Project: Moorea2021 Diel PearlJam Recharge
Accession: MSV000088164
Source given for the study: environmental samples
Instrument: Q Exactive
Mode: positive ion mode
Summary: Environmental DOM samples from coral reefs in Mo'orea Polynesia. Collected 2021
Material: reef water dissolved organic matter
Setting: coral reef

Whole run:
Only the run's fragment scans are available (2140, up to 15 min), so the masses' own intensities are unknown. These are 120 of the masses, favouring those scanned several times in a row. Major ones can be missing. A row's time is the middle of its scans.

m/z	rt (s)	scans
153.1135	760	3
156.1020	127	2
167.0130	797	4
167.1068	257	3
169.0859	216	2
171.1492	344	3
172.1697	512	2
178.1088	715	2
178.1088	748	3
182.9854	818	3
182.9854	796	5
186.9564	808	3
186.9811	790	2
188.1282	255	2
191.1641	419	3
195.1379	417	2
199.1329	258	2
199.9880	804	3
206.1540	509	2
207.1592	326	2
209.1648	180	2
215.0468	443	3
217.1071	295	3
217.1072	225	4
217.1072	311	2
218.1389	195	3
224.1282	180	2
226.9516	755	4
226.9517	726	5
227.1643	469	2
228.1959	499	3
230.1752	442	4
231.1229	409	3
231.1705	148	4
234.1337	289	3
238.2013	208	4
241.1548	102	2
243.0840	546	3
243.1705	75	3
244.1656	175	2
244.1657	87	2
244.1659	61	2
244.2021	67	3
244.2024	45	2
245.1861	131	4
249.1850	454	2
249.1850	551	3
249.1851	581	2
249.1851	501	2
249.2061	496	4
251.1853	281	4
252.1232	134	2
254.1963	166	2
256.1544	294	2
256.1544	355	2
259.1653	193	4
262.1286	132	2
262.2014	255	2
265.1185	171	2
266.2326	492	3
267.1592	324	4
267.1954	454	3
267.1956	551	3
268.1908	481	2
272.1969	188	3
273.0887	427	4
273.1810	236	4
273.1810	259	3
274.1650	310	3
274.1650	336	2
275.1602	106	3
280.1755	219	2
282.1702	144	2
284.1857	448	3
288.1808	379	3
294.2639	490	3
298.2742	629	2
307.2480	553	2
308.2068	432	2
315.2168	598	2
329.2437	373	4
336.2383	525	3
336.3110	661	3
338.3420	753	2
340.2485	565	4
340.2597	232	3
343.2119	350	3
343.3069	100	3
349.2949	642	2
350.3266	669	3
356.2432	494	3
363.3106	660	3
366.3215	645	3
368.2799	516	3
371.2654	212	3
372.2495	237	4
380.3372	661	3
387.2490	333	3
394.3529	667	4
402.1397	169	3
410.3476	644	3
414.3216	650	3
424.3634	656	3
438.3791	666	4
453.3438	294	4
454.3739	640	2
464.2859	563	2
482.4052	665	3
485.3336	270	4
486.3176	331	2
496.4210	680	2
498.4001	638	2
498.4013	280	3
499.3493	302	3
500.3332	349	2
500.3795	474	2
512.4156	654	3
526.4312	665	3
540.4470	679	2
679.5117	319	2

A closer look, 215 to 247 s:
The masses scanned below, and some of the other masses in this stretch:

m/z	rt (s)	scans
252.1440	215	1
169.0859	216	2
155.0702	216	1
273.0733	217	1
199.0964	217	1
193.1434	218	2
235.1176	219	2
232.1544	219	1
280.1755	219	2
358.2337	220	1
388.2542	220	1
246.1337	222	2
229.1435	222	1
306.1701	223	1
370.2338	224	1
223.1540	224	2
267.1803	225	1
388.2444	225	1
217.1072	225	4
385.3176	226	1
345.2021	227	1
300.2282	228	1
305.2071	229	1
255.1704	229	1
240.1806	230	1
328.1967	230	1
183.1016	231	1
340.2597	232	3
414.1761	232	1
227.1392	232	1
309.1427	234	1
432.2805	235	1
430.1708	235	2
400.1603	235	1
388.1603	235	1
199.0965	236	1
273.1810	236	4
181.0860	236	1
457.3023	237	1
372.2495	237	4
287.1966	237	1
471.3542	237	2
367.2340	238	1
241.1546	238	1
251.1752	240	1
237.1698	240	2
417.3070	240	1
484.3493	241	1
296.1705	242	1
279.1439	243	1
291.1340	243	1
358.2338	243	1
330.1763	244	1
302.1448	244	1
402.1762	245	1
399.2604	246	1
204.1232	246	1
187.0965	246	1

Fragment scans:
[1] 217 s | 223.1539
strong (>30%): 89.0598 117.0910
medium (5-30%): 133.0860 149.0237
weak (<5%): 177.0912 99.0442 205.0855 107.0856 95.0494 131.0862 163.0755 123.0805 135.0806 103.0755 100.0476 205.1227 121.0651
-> Tentatively 3,6,9,12-Tetraoxatetradecan-1-ol, CCOCCOCCOCCOCCO (C10H22O5, [M+H]+).
Candidates for C10H22O5 [M+H]+, with the chance of each:
  57% 3,6,9,12-Tetraoxatetradecan-1-ol, CCOCCOCCOCCOCCO
  43% not listed
Peak assignments:
  89.0598 C4H9O2+
  99.0442 C5H7O2+
  107.0856 C8H11+
  117.0910 C6H13O2+
  133.0860 C6H13O3+

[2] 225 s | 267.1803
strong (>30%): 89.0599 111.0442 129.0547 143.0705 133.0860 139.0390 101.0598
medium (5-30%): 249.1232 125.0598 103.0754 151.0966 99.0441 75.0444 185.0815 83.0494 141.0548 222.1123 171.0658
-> Likely formula C12H26O6 ([M+H]+, ion C12H27O6+).
Peak assignments:
  75.0444 C3H7O2+
  83.0494 C5H7O+
  89.0599 C4H9O2+
  99.0441 C5H7O2+
  101.0598 C5H9O2+
  103.0754 C5H11O2+
  111.0442 C6H7O2+
  125.0598 C7H9O2+
  129.0547 C6H9O3+
  133.0860 C6H13O3+
  141.0548 C7H9O3+
  143.0705 C7H11O3+
  151.0966 C6H15O4+

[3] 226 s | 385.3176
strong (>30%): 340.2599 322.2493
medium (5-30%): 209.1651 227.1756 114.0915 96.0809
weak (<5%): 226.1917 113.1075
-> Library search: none. Formula candidates: C20H41N4O3+ 0.80. Top candidate: [M+H]+ of C20H40N4O3. If C20H41N4O3+: fragments: 340.2599 C18H34N3O3+, 322.2493 C18H32N3O2+, 227.1756 C12H23N2O2+, 209.1651 C12H21N2O+, 114.0915 C6H12NO+, 96.0809 C6H10N+. Precursor loses C2H7N to 340.2599.

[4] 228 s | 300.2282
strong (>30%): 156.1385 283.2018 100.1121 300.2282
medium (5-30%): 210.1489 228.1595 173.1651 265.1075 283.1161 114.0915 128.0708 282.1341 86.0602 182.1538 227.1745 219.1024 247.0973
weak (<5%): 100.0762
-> Likely formula C15H29N3O3 ([M+H]+, ion C15H30N3O3+).
Peak assignments:
  86.0602 C4H8NO+
  100.0762 C5H10NO+
  100.1121 C6H14N+
  114.0915 C6H12NO+
  128.0708 C6H10NO2+
  156.1385 C9H18NO+
  173.1651 C9H21N2O+
  182.1538 C11H20NO+
  210.1489 C12H20NO2+
  228.1595 C12H22NO3+
  283.2018 C15H27N2O3+
  300.2282 precursor

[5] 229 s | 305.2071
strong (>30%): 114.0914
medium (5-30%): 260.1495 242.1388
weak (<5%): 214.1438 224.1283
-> Composition C14H29N2O5+; not identified further.
Candidates for C14H25NO5 [M+NH4]+, with the chance of each:
  12% O=C(O)CCCCCCC(=O)NCCCCCC(=O)O (in silico)
  88% not listed
Peak assignments:
  114.0914 C6H12NO+
  214.1438 C11H20NO3+
  224.1283 C12H18NO3+
  242.1388 C12H20NO4+
  260.1495 C12H22NO5+

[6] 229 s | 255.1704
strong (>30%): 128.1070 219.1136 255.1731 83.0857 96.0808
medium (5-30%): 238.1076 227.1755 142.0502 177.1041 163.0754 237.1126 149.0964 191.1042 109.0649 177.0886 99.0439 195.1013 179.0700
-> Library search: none. No formula scored well. Precursor loses CO to 227.1755. Fragments with one fitting formula: 149.0964 C10H13O+, 142.0502 C6H8NO3+, 128.1070 C7H14NO+, 109.0649 C7H9O+, 99.0439 C5H7O2+, 96.0808 C6H10N+, 83.0857 C6H11+.

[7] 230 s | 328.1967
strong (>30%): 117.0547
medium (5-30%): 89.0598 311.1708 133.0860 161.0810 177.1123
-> Likely COC(=O)COCCOCCOCCOCCOCCO (C13H26O8, [M+NH4]+).
Candidates for C13H26O8 [M+NH4]+, with the chance of each:
  73% COC(=O)COCCOCCOCCOCCOCCO
  27% not listed
Peak assignments:
  89.0598 C4H9O2+
  117.0547 C5H9O3+
  133.0860 C6H13O3+
  161.0810 C7H13O4+
  177.1123 C8H17O4+
  311.1708 C13H27O8+

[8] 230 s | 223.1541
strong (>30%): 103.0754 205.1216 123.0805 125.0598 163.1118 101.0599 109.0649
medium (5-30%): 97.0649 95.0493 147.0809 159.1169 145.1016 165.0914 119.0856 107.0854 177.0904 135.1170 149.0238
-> Tentatively Tetraglyme, COCCOCCOCCOCCOC or a related isomer (C10H22O5, [M+H]+).
Peak assignments:
  95.0493 C6H7O+
  97.0649 C6H9O+
  101.0599 C5H9O2+
  103.0754 C5H11O2+
  107.0854 C8H11+
  109.0649 C7H9O+
  119.0856 C9H11+
  123.0805 C8H11O+
  125.0598 C7H9O2+

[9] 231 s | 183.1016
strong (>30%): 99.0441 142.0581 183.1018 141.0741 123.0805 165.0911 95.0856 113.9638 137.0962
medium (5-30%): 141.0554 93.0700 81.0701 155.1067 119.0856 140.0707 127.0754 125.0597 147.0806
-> Likely formula C10H14O3 ([M+H]+, ion C10H15O3+).
Peak assignments:
  81.0701 C6H9+
  93.0700 C7H9+
  95.0856 C7H11+
  99.0441 C5H7O2+
  119.0856 C9H11+
  123.0805 C8H11O+
  125.0597 C7H9O2+
  127.0754 C7H11O2+
  137.0962 C9H13O+
  141.0554 C7H9O3+
  147.0806 C10H11O+
  155.1067 C9H15O2+
  165.0911 C10H13O2+
  183.1018 precursor

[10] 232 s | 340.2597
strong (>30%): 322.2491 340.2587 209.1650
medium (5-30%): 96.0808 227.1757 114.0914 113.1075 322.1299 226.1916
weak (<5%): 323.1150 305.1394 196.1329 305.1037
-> Tentatively O=C1CCCCCNC(=O)CCCCCNC(=O)CCCCCN1 (C18H33N3O3, [M+H]+).
Candidates, with the chance of each:
  69% O=C1CCCCCNC(=O)CCCCCNC(=O)CCCCCN1 as [M+H]+
  3% 6-[6-(6-aminohexanoylamino)hexanoylamino]hexanoic acid, NCCCCCC(=O)NCCCCCC(=O)NCCCCCC(=O)O as [M+H-H2O]+
  28% not listed
Peak assignments:
  96.0808 C6H10N+
  113.1075 C6H13N2+
  114.0914 C6H12NO+
  209.1650 C12H21N2O+
  226.1916 C12H24N3O+
  227.1757 C12H23N2O2+
  322.2491 C18H32N3O2+
  340.2587 precursor

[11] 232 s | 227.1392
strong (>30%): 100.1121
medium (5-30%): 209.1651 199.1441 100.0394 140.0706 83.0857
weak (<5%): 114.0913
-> Composition C11H19N2O3+; not identified further.
Peak assignments:
  83.0857 C6H11+
  100.0394 C4H6NO2+
  100.1121 C6H14N+
  140.0706 C7H10NO2+
  199.1441 C10H19N2O2+

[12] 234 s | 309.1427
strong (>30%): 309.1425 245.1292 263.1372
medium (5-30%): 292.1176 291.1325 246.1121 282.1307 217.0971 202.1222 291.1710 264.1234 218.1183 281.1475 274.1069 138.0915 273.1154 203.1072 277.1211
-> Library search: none. No formula scored well. Precursor loses H2O to 291.1325, HCN to 282.1307, CH2O2 to 263.1372. Fragments with one fitting formula: 138.0915 C8H12NO+.

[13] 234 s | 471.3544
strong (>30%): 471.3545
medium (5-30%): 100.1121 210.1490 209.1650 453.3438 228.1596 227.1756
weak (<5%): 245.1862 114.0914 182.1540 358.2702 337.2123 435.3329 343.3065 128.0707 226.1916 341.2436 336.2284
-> Tentatively NCCCCCCNC(=O)CCCCC(=O)NCCCCCCNC(=O)CCCCC(=O)O or a related isomer (C24H46N4O5, [M+H]+).
Candidates for C24H46N4O5 [M+H]+, with the chance of each:
  40% NCCCCCCNC(=O)CCCCC(=O)NCCCCCCNC(=O)CCCCC(=O)O
  60% not listed
Peak assignments:
  100.1121 C6H14N+
  114.0914 C6H12NO+
  128.0707 C6H10NO2+
  182.1540 C11H20NO+
  209.1650 C12H21N2O+
  210.1490 C12H20NO2+
  226.1916 C12H24N3O+
  227.1756 C12H23N2O2+
  228.1596 C12H22NO3+
  245.1862 C12H25N2O3+
  341.2436 C18H33N2O4+
  343.3065 C18H39N4O2+
  358.2702 C18H36N3O4+
  435.3329 C24H43N4O3+
  453.3438 C24H45N4O4+
  471.3545 precursor

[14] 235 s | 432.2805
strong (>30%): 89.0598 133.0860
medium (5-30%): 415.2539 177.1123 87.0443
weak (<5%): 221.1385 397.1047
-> Likely Nonaethylene glycol, OCCOCCOCCOCCOCCOCCOCCOCCOCCO (C18H38O10, [M+NH4]+).
Candidates for C18H38O10 [M+NH4]+, with the chance of each:
  87% Nonaethylene glycol, OCCOCCOCCOCCOCCOCCOCCOCCOCCO
  13% not listed
Peak assignments:
  87.0443 C4H7O2+
  89.0598 C4H9O2+
  133.0860 C6H13O3+
  177.1123 C8H17O4+
  415.2539 C18H39O10+

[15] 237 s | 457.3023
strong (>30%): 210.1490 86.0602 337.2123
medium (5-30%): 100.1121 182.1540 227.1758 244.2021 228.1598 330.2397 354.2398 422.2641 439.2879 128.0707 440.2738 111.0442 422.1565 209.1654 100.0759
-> Likely formula C22H40N4O6 ([M+H]+, ion C22H41N4O6+). Class: Carboxylic acids and derivatives.
Candidates for C22H40N4O6 [M+H]+, with the chance of each:
  16% NC(=O)CCCCC(=O)NCCCCCCNC(=O)CCCCC(=O)NCCCC(=O)O (in silico)
  84% not listed
Peak assignments:
  86.0602 C4H8NO+
  100.0759 C5H10NO+
  100.1121 C6H14N+
  111.0442 C6H7O2+
  128.0707 C6H10NO2+
  182.1540 C11H20NO+
  209.1654 C12H21N2O+
  210.1490 C12H20NO2+
  227.1758 C12H23N2O2+
  228.1598 C12H22NO3+
  244.2021 C12H26N3O2+
  330.2397 C16H32N3O4+
  337.2123 C18H29N2O4+
  354.2398 C18H32N3O4+
  422.2641 C22H36N3O5+

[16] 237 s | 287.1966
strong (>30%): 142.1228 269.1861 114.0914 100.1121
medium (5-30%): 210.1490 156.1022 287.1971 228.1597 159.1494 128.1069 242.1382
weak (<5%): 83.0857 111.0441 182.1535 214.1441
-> Likely formula C14H26N2O4 ([M+H]+, ion C14H27N2O4+). Class: Fatty Acyls. This scan alone may not settle the call.
Candidates for C14H26N2O4 [M+H]+, with the chance of each:
  15% CC(=O)NCCCCCCNC(=O)CCCCC(=O)O (in silico)
  85% not listed
Peak assignments:
  83.0857 C6H11+
  100.1121 C6H14N+
  114.0914 C6H12NO+
  128.1069 C7H14NO+
  142.1228 C8H16NO+
  156.1022 C8H14NO2+
  159.1494 C8H19N2O+
  210.1490 C12H20NO2+
  228.1597 C12H22NO3+
  242.1382 C12H20NO4+
  269.1861 C14H25N2O3+
  287.1971 precursor

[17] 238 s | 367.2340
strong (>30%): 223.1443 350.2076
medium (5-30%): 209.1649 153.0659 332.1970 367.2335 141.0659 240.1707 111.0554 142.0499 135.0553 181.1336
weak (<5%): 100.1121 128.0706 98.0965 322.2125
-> Likely formula C18H30N4O4 ([M+H]+, ion C18H31N4O4+).
Peak assignments:
  98.0965 C6H12N+
  100.1121 C6H14N+
  111.0554 C5H7N2O+
  128.0706 C6H10NO2+
  135.0553 C7H7N2O+
  141.0659 C6H9N2O2+
  142.0499 C6H8NO3+
  153.0659 C7H9N2O2+
  181.1336 C10H17N2O+
  209.1649 C12H21N2O+
  223.1443 C12H19N2O2+
  240.1707 C12H22N3O2+
  332.1970 C18H26N3O3+
  350.2076 C18H28N3O4+
  367.2335 precursor

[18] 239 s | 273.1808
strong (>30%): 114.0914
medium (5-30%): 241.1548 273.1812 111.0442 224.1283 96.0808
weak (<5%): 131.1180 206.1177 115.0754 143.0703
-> Likely formula C13H24N2O4 ([M+H]+, ion C13H25N2O4+).
Candidates for C13H24N2O4 [M+H]+, with the chance of each:
  7% NC(=O)CCCCCNC(=O)CCCCCC(=O)O (in silico)
  5% COC(=O)CCCCC(=O)NCCCCCC(N)=O (in silico)
  88% not listed
Peak assignments:
  96.0808 C6H10N+
  111.0442 C6H7O2+
  114.0914 C6H12NO+
  115.0754 C6H11O2+
  131.1180 C6H15N2O+
  206.1177 C12H16NO2+
  224.1283 C12H18NO3+
  241.1548 C12H21N2O3+
  273.1812 precursor

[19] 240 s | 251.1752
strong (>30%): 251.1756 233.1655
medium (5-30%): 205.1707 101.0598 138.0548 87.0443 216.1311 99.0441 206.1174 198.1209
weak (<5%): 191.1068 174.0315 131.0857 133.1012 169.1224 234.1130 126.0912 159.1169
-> Composition C14H23N2O2+; not identified further.
Peak assignments:
  87.0443 C4H7O2+
  99.0441 C5H7O2+
  101.0598 C5H9O2+
  126.0912 C7H12NO+
  131.0857 C10H11+
  133.1012 C10H13+
  138.0548 C7H8NO2+
  159.1169 C12H15+
  169.1224 C10H17O2+
  191.1068 C12H15O2+
  205.1707 C13H21N2+
  206.1174 C12H16NO2+
  233.1655 C14H21N2O+
  251.1756 precursor

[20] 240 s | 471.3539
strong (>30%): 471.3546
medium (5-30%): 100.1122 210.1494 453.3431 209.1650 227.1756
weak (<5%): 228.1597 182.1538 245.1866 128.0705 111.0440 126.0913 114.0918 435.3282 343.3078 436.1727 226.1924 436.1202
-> Tentatively NCCCCCCNC(=O)CCCCC(=O)NCCCCCCNC(=O)CCCCC(=O)O or a related isomer (C24H46N4O5, [M+H]+).
Candidates for C24H46N4O5 [M+H]+, with the chance of each:
  40% NCCCCCCNC(=O)CCCCC(=O)NCCCCCCNC(=O)CCCCC(=O)O
  60% not listed
Peak assignments:
  100.1122 C6H14N+
  111.0440 C6H7O2+
  114.0918 C6H12NO+
  126.0913 C7H12NO+
  128.0705 C6H10NO2+
  182.1538 C11H20NO+
  209.1650 C12H21N2O+
  210.1494 C12H20NO2+
  226.1924 C12H24N3O+
  227.1756 C12H23N2O2+
  228.1597 C12H22NO3+
  245.1866 C12H25N2O3+
  343.3078 C18H39N4O2+
  453.3431 C24H45N4O4+
  471.3546 precursor

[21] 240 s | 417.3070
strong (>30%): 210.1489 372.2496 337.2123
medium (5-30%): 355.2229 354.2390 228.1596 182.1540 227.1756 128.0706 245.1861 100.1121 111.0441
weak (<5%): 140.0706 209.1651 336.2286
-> Ion formula probably C20H41N4O5+. This scan alone may not settle the call.
Peak assignments:
  100.1121 C6H14N+
  111.0441 C6H7O2+
  128.0706 C6H10NO2+
  140.0706 C7H10NO2+
  182.1540 C11H20NO+
  209.1651 C12H21N2O+
  210.1489 C12H20NO2+
  227.1756 C12H23N2O2+
  228.1596 C12H22NO3+
  245.1861 C12H25N2O3+
  336.2286 C18H30N3O3+
  354.2390 C18H32N3O4+
  372.2496 C18H34N3O5+

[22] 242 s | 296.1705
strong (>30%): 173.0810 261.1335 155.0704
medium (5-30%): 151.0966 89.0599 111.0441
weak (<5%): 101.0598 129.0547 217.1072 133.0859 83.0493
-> Composition C12H26NO7+; not identified further.
Peak assignments:
  89.0599 C4H9O2+
  101.0598 C5H9O2+
  111.0441 C6H7O2+
  129.0547 C6H9O3+
  151.0966 C6H15O4+
  155.0704 C8H11O3+
  217.1072 C10H17O5+
  261.1335 C12H21O6+

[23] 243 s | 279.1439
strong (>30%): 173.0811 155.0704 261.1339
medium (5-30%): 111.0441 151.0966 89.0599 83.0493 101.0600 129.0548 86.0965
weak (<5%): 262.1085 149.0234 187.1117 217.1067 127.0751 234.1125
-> Tentatively 6-[2-[2-(2-hydroxyethoxy)ethoxy]ethoxy]-6-oxohexanoic acid, O=C(O)CCCCC(=O)OCCOCCOCCO or a related isomer (C12H22O7, [M+H]+).
Candidates for C12H22O7 [M+H]+, with the chance of each:
  27% 6-[2-[2-(2-hydroxyethoxy)ethoxy]ethoxy]-6-oxohexanoic acid, O=C(O)CCCCC(=O)OCCOCCOCCO
  73% not listed
Peak assignments:
  83.0493 C5H7O+
  89.0599 C4H9O2+
  101.0600 C5H9O2+
  111.0441 C6H7O2+
  129.0548 C6H9O3+
  149.0234 C8H5O3+
  151.0966 C6H15O4+
  173.0811 C8H13O4+
  261.1339 C12H21O6+

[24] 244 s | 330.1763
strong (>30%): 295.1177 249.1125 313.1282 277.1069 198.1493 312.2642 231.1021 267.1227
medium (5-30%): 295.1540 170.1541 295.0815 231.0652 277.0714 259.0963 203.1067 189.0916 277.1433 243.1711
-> Ion formula probably C12H28NO9+. This ion alone may not settle the call. Much of the strong signal is not assigned to this ion.

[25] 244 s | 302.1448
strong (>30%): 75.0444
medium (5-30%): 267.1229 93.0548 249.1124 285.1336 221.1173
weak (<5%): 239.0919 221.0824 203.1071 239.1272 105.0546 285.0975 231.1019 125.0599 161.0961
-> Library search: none. Formula candidates: C10H24NO9+ 0.32. Fragments with one fitting formula: 93.0548 C3H9O3+, 75.0444 C3H7O2+.

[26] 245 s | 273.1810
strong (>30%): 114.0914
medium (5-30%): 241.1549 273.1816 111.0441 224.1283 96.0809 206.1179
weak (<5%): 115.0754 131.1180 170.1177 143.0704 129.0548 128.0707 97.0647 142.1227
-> Likely formula C13H24N2O4 ([M+H]+, ion C13H25N2O4+).
Candidates for C13H24N2O4 [M+H]+, with the chance of each:
  7% NC(=O)CCCCCNC(=O)CCCCCC(=O)O (in silico)
  5% COC(=O)CCCCC(=O)NCCCCCC(N)=O (in silico)
  88% not listed
Peak assignments:
  96.0809 C6H10N+
  111.0441 C6H7O2+
  114.0914 C6H12NO+
  115.0754 C6H11O2+
  131.1180 C6H15N2O+
  170.1177 C9H16NO2+
  206.1179 C12H16NO2+
  224.1283 C12H18NO3+
  241.1549 C12H21N2O3+
  273.1816 precursor

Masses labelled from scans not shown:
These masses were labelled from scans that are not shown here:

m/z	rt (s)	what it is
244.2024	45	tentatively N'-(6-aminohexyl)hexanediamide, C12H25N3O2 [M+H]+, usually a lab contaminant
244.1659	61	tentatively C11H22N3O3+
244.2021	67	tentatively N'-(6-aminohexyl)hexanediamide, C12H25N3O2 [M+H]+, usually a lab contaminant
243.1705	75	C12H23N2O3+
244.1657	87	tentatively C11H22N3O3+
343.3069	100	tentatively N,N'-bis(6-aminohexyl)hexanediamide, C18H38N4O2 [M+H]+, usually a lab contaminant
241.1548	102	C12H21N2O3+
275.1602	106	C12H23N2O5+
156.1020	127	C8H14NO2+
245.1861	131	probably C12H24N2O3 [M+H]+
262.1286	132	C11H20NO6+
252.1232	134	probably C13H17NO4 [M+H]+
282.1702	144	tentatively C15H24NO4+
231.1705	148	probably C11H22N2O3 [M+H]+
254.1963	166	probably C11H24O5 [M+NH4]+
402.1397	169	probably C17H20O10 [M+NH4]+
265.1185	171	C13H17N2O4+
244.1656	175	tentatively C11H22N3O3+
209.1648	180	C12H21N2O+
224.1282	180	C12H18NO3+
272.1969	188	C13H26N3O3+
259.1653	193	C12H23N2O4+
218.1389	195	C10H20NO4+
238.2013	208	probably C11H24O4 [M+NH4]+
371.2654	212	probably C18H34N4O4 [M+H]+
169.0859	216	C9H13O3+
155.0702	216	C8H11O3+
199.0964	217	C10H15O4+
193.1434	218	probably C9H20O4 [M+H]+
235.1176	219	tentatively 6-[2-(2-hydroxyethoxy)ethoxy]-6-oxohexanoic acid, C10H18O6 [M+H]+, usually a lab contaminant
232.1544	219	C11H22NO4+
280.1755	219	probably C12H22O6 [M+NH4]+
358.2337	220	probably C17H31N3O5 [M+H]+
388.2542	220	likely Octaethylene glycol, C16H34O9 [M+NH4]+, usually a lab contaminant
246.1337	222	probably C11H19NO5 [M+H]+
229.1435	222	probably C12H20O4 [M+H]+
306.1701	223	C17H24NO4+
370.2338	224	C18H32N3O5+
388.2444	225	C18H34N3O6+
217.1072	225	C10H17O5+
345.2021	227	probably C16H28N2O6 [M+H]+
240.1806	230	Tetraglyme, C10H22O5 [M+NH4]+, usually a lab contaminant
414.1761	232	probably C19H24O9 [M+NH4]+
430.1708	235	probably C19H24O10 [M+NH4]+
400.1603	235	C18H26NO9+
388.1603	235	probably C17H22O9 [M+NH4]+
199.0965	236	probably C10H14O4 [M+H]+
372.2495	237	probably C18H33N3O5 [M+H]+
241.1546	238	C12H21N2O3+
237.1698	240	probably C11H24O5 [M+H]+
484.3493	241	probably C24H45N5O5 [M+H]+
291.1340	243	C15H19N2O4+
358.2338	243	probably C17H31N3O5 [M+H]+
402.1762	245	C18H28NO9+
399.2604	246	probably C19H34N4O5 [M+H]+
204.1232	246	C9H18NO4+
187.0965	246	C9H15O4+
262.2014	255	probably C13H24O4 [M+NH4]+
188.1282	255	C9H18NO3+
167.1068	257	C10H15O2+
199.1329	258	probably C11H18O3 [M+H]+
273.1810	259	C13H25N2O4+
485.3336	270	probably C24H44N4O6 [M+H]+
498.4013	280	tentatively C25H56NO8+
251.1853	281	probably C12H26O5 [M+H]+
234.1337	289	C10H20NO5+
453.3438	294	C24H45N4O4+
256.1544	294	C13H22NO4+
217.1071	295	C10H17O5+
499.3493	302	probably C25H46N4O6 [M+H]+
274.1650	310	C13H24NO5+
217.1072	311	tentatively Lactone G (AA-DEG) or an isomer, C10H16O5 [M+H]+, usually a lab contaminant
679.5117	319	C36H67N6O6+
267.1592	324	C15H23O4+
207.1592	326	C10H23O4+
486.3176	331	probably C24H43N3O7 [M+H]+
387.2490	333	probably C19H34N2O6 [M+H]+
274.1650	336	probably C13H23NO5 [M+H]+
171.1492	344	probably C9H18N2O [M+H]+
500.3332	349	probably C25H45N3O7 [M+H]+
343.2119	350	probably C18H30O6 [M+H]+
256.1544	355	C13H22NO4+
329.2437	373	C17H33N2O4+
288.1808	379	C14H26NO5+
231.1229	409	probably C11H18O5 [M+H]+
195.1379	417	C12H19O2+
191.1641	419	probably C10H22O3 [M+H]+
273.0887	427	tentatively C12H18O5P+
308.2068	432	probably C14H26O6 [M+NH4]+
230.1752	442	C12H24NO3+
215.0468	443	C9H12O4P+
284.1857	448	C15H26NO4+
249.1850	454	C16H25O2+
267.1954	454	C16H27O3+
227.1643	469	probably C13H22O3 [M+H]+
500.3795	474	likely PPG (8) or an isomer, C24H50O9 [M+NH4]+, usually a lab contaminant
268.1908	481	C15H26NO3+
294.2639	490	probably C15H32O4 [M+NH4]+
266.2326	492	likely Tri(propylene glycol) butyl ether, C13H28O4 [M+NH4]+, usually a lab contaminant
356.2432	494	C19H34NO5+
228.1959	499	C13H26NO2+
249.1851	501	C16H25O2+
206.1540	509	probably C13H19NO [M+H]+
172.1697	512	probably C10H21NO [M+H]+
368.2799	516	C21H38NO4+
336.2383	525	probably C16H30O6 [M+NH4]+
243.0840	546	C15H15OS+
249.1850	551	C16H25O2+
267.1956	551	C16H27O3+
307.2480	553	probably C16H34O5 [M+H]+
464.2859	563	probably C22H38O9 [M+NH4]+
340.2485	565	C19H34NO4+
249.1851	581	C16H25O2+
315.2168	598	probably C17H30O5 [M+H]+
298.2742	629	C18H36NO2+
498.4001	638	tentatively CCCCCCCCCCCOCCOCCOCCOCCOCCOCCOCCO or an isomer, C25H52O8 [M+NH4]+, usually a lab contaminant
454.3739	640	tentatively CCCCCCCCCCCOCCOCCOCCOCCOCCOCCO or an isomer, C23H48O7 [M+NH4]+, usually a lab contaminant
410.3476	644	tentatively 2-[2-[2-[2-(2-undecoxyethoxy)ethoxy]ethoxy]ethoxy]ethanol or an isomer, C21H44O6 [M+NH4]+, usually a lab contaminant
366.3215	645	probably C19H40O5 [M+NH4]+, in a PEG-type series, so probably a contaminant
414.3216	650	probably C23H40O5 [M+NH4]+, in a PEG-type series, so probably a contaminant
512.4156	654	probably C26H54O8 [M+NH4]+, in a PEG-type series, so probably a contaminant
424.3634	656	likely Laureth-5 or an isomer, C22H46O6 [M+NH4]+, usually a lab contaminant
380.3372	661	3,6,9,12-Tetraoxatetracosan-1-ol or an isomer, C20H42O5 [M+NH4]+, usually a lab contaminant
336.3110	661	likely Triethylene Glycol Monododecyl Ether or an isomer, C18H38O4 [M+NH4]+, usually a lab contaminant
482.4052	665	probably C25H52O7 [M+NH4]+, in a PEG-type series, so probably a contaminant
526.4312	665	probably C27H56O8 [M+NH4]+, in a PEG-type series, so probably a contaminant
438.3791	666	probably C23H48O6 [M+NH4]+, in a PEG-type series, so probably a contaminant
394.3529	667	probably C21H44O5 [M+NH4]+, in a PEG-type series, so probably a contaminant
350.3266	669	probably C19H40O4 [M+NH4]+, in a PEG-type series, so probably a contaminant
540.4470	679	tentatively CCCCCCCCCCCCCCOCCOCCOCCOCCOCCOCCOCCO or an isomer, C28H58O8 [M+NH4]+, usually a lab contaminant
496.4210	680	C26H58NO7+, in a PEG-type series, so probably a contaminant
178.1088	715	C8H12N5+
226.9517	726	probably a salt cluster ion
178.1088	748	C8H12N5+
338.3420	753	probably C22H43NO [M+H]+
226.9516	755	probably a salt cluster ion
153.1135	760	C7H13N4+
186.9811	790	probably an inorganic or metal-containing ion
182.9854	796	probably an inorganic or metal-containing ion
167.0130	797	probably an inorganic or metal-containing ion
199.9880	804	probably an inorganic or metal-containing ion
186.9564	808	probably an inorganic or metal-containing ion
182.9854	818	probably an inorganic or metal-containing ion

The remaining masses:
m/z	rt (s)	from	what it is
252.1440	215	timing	probably [M+NH4]+ of the molecule that gives 235.1176 (C10H18O6), usually a lab contaminant
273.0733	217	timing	probably [M+K]+ of the molecule that gives 235.1176 (C10H18O6), usually a lab contaminant
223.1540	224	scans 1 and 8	tentatively 3,6,9,12-Tetraoxatetradecan-1-ol, C10H22O5 [M+H]+, usually a lab contaminant
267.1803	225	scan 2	probably C12H26O6 [M+H]+, in a PEG-type series, so probably a contaminant
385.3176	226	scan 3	unknown
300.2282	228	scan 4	probably C15H29N3O3 [M+H]+
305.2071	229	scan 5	C14H29N2O5+
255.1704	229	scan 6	unknown
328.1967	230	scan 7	likely COC(=O)COCCOCCOCCOCCOCCO, C13H26O8 [M+NH4]+, usually a lab contaminant
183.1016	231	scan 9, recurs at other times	probably C10H14O3 [M+H]+ (perhaps background, or a peak's tail)
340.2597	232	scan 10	tentatively O=C1CCCCCNC(=O)CCCCCNC(=O)CCCCCN1, C18H33N3O3 [M+H]+, usually a lab contaminant
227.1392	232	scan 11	C11H19N2O3+
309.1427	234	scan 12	unknown
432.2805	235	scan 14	likely Nonaethylene glycol, C18H38O10 [M+NH4]+, usually a lab contaminant
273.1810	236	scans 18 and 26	probably C13H24N2O4 [M+H]+
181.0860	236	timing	probably [M+H-H2O]+ of the molecule that gives 199.0965 (C10H14O4)
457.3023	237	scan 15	probably C22H40N4O6 [M+H]+
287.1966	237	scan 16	probably C14H26N2O4 [M+H]+
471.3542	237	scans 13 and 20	tentatively NCCCCCCNC(=O)CCCCC(=O)NCCCCCCNC(=O)CCCCC(=O)O or an isomer, C24H46N4O5 [M+H]+, usually a lab contaminant
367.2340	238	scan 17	probably C18H30N4O4 [M+H]+
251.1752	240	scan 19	C14H23N2O2+
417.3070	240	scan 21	tentatively C20H41N4O5+
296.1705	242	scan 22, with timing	probably [M+NH4]+ of the molecule that gives 279.1439 (C12H22O7), usually a lab contaminant
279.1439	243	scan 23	tentatively 6-[2-[2-(2-hydroxyethoxy)ethoxy]ethoxy]-6-oxohexanoic acid or an isomer, C12H22O7 [M+H]+, usually a lab contaminant
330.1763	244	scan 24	tentatively C12H28NO9+ (the spectrum may be mixed)
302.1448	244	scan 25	unknown
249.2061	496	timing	probably [M+H]+ of the molecule that gives 266.2326 (likely Tri(propylene glycol) butyl ether), usually a lab contaminant
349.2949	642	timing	probably [M+H]+ of the molecule that gives 366.3215 (C19H40O5), in a PEG-type series, so probably a contaminant
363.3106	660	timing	probably [M+H]+ of the molecule that gives 380.3372 (3,6,9,12-Tetraoxatetracosan-1-ol or an isomer), usually a lab contaminant

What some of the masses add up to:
- At 219 s, 3 masses probably come from one molecule, tentatively 6-[2-(2-hydroxyethoxy)ethoxy]-6-oxohexanoic acid (C10H18O6), usually a lab contaminant: 235.1176 [M+H]+, 252.1440 [M+NH4]+ and 273.0733 [M+K]+.
- At 236 s, 2 masses probably come from one molecule, C10H14O4: 199.0965 [M+H]+ and 181.0860 [M+H-H2O]+.
- At 243 s, 2 masses probably come from one molecule, tentatively 6-[2-[2-(2-hydroxyethoxy)ethoxy]ethoxy]-6-oxohexanoic acid or an isomer (C12H22O7), usually a lab contaminant: 279.1439 [M+H]+ and 296.1705 [M+NH4]+.
- At 492 s, 2 masses probably come from one molecule, likely Tri(propylene glycol) butyl ether (C13H28O4), usually a lab contaminant: 266.2326 [M+NH4]+ and 249.2061 [M+H]+.
- At 645 s, 2 masses probably come from one molecule, C19H40O5, in a PEG-type series, so probably a contaminant: 366.3215 [M+NH4]+ and 349.2949 [M+H]+.
- At 661 s, 2 masses probably come from one molecule, 3,6,9,12-Tetraoxatetracosan-1-ol or an isomer (C20H42O5), usually a lab contaminant: 380.3372 [M+NH4]+ and 363.3106 [M+H]+.